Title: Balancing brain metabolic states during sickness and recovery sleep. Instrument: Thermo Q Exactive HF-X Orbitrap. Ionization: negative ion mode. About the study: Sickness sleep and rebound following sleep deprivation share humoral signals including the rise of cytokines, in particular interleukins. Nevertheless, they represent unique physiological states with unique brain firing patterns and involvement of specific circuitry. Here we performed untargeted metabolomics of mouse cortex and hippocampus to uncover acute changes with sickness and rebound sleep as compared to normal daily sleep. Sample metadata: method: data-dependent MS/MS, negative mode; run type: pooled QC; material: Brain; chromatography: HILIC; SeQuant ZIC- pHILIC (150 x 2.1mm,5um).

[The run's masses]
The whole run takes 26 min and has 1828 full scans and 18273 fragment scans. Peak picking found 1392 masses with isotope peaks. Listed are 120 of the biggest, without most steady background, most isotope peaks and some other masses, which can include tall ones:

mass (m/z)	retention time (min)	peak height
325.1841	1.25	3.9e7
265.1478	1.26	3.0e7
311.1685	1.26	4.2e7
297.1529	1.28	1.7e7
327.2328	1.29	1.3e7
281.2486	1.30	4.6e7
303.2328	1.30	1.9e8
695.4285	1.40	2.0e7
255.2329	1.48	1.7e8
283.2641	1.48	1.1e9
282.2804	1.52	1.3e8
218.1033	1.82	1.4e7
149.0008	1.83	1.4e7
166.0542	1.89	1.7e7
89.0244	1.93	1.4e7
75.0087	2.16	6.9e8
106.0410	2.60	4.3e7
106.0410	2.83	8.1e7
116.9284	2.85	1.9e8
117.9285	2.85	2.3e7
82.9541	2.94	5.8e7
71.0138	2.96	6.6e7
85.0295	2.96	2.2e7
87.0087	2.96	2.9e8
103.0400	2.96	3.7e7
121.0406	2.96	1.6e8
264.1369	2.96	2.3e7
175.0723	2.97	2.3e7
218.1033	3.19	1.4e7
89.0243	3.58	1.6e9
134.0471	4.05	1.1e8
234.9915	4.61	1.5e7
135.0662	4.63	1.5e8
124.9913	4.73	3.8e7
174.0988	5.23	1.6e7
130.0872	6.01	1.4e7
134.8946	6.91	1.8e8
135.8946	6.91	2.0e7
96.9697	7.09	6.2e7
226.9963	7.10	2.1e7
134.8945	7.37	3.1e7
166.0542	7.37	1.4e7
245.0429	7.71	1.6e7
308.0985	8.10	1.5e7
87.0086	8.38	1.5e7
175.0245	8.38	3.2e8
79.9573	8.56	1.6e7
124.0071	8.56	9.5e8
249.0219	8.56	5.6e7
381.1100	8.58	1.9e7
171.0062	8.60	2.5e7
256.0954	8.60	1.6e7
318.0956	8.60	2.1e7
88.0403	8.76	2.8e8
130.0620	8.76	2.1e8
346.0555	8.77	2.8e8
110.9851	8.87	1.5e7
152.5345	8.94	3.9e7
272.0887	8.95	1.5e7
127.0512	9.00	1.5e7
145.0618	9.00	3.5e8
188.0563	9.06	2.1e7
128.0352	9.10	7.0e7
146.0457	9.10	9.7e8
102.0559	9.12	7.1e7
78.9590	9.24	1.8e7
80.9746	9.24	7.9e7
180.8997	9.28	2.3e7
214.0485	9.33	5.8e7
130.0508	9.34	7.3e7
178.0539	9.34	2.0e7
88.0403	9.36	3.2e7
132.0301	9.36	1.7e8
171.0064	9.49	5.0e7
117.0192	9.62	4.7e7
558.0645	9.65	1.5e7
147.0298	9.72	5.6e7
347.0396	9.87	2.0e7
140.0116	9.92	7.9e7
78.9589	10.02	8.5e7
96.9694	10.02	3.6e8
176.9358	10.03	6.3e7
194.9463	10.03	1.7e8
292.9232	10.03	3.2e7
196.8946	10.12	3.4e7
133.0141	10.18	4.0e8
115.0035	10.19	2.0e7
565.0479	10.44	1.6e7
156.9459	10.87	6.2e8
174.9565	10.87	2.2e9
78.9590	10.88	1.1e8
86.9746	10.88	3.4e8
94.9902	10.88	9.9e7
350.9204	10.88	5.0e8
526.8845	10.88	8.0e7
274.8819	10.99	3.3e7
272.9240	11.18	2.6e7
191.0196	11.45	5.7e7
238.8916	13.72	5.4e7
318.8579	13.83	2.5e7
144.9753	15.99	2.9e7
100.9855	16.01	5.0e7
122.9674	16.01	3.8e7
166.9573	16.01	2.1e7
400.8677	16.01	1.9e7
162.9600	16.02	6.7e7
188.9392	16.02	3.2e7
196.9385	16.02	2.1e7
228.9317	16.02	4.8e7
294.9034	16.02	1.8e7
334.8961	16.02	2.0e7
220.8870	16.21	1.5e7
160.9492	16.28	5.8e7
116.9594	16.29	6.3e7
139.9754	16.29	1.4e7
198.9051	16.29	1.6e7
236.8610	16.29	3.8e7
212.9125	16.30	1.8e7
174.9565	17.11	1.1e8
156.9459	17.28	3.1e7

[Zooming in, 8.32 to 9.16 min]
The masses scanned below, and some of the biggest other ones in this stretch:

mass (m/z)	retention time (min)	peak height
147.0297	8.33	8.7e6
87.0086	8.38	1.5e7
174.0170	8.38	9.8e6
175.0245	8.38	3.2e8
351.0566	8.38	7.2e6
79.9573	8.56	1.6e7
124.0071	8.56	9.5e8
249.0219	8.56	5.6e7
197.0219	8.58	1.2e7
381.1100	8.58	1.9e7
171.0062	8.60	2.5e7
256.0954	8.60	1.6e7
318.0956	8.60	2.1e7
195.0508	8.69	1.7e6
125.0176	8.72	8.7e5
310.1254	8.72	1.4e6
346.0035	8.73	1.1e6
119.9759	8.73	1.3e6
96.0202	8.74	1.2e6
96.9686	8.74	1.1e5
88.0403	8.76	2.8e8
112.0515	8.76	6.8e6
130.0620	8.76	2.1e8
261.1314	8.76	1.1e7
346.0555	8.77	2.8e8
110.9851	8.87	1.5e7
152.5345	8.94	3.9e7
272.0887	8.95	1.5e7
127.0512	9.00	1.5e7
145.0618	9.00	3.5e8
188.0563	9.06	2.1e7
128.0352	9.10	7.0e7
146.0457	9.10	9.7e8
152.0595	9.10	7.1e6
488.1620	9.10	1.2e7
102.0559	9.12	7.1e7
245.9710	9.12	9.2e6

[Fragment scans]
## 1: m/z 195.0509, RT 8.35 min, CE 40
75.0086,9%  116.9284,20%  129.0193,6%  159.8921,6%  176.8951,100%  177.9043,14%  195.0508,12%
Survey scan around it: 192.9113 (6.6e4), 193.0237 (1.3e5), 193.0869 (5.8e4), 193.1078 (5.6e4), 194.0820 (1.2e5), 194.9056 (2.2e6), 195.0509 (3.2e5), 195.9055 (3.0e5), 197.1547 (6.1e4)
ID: Best ion formula, uncertain: C6H11O7-. The spectrum may be mixed.

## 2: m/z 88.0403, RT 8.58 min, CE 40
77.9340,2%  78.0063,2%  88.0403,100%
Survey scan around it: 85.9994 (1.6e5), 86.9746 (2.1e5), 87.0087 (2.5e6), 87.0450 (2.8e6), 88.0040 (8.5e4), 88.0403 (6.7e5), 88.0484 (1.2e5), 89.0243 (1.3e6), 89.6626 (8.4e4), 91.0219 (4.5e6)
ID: The ion is C3H6NO2-. Possibly formed in the source.

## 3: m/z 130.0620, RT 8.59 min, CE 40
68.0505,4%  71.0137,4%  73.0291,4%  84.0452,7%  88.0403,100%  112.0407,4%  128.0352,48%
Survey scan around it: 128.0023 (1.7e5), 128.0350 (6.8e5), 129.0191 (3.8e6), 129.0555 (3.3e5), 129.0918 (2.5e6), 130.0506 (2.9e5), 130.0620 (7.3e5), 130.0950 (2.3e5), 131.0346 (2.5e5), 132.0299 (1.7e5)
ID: Ion C4H8N3O2-, likely [M-H]- of C4H9N3O2; structure open.
Assigned peaks:
  71.0137 C3H3O2- (CH5N3 lost)
  73.0291 C3H5O2- (CH3N3 lost)
  88.0403 C3H6NO2- (CH2N2 lost)

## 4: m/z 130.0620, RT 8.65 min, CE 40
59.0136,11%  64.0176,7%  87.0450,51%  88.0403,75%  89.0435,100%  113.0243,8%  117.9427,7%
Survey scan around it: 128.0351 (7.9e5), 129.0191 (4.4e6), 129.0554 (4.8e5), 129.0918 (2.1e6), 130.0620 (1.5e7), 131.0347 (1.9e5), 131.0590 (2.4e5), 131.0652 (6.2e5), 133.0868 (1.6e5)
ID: Ion C4H8N3O2-, likely [M-H]- of C4H9N3O2; structure open.

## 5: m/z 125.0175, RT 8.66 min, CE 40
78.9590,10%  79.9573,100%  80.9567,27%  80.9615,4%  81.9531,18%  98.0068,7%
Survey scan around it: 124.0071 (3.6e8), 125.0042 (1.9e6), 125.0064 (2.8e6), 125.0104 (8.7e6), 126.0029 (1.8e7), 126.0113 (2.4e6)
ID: Likely inorganic or metal-containing ion. The spectrum may be mixed.

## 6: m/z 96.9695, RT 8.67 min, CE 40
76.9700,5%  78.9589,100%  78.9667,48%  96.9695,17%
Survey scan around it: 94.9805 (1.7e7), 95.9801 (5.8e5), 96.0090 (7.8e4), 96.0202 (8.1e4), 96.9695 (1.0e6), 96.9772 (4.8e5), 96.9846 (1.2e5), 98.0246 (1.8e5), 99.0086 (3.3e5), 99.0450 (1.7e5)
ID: Likely inorganic or metal-containing ion. A better scan would help confirm this.

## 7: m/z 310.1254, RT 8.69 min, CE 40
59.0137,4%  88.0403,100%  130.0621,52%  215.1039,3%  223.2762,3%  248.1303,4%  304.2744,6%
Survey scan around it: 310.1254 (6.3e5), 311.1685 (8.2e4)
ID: Neutral losses: C6H12O6 to 130.0621. Candidate ion formulas, none certain: C10H20N3O8-, score 0.84. If C10H20N3O8-: assigned product ions: 130.0621 C4H8N3O2-, 88.0403 C3H6NO2-.

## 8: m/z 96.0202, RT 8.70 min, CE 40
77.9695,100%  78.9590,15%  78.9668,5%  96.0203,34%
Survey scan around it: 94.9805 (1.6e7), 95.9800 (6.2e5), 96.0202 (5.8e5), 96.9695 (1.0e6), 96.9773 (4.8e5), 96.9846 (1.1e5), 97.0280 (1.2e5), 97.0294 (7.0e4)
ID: Likely inorganic or metal-containing ion. The spectrum may be mixed.

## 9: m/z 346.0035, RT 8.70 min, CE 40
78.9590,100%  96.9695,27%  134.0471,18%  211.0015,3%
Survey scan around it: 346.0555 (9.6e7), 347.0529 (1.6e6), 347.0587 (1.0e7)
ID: Likely inorganic or metal-containing ion. The spectrum may be mixed.

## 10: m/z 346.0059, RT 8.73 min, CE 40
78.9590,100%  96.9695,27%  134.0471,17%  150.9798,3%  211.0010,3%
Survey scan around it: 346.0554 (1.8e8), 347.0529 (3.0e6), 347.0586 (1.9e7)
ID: Likely inorganic or metal-containing ion. The spectrum may be mixed.

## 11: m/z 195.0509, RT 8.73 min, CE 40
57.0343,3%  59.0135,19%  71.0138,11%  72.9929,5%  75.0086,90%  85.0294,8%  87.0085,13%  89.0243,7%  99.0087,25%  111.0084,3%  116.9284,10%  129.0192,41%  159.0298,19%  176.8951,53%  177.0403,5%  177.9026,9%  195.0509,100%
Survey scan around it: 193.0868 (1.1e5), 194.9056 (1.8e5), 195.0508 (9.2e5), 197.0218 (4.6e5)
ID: Formula C6H12O7, ion [M-H]-. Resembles Gluconic acid (O=C(O)C(O)C(O)C(O)C(O)CO) but not peak for peak; possibly an isomer.
Assigned peaks:
  57.0343 C3H5O-
  59.0135 C2H3O2-
  71.0138 C3H3O2-
  72.9929 C2HO3-
  75.0086 C2H3O3-
  85.0294 C4H5O2-
  87.0085 C3H3O3-
  89.0243 C3H5O3-
  99.0087 C4H3O3-
  111.0084 C5H3O3-
  129.0192 C5H5O4-
  159.0298 C6H7O5- (2 H2O lost)
  177.0403 C6H9O6- (H2O lost)
  195.0509 precursor

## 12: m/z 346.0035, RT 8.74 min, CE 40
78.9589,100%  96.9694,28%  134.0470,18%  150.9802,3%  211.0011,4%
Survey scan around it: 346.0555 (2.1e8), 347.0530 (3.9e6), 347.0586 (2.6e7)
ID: Likely inorganic or metal-containing ion. The spectrum may be mixed.

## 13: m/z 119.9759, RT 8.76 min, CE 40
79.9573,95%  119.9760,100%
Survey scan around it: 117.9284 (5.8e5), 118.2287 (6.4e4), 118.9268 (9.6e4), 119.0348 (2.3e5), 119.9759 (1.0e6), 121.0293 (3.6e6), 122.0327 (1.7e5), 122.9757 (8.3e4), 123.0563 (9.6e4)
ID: Ion C2H2NO3S-, likely [M-H]- of C2H3NO3S; structure open.
Possible structures for C2H3NO3S [M-H]- (probability):
  cyanomethanesulfonic acid, N#CCS(=O)(=O)O: 45%
  1H-azirine-2-sulfonic acid, O=S(=O)(O)C1=CN1: 3%
  not listed: 52%

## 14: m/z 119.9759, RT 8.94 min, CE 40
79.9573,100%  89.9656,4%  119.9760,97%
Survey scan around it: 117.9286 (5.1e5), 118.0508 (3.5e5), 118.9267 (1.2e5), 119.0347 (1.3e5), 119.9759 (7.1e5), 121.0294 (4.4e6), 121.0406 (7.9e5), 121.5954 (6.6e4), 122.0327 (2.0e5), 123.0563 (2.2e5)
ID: Ion C2H2NO3S-, likely [M-H]- of C2H3NO3S; structure open.

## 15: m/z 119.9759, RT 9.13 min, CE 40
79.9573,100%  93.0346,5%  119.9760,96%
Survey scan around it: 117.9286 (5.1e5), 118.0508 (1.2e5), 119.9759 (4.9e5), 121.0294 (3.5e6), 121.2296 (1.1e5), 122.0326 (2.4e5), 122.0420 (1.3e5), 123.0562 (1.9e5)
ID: Ion C2H2NO3S-, likely [M-H]- of C2H3NO3S; structure open.

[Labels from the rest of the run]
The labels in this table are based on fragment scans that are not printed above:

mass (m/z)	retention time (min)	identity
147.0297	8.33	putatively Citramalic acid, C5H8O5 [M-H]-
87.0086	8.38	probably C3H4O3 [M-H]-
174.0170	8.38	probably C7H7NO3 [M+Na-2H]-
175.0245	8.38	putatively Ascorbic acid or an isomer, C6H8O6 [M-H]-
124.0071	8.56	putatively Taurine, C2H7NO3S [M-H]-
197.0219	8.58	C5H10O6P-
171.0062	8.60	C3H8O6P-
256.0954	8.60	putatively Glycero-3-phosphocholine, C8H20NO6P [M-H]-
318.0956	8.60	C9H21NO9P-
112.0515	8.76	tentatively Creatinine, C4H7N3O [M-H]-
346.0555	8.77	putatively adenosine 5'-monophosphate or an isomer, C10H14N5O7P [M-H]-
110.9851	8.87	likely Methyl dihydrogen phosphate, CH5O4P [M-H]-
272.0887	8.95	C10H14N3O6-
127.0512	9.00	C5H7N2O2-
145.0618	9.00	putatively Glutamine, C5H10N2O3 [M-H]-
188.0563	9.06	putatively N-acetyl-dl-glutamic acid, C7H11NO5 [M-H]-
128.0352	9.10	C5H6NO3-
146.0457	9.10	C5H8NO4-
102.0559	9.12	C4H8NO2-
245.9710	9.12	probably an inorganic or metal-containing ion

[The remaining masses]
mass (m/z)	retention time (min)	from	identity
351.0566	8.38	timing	probably [2M-H]- of the molecule that gives 175.0245 (putatively Ascorbic acid or an isomer)
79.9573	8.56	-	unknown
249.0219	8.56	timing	probably [2M-H]- of the molecule that gives 124.0071 (putatively Taurine)
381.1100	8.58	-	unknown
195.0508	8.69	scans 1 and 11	tentatively Gluconic acid or an isomer, C6H12O7 [M-H]-
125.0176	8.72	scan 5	probably an inorganic or metal-containing ion
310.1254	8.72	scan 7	unknown
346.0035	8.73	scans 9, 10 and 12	probably an inorganic or metal-containing ion
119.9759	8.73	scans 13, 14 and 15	probably C2H3NO3S [M-H]-
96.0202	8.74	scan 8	probably an inorganic or metal-containing ion
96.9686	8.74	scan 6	probably an inorganic or metal-containing ion
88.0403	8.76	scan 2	probably C3H6NO2-
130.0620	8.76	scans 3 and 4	probably C4H9N3O2 [M-H]-
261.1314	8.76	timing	probably [2M-H]- of the molecule that gives 130.0620 (C4H9N3O2)
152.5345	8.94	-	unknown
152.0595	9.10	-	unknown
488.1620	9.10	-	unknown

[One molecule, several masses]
- At 8.38 min, 2 masses probably come from one molecule, putatively Ascorbic acid or an isomer (C6H8O6): 175.0245 [M-H]- and 351.0566 [2M-H]-.
- At 8.56 min, 2 masses probably come from one molecule, putatively Taurine (C2H7NO3S): 124.0071 [M-H]- and 249.0219 [2M-H]-.
- At 8.76 min, 2 masses probably come from one molecule, C4H9N3O2: 130.0620 [M-H]- and 261.1314 [2M-H]-.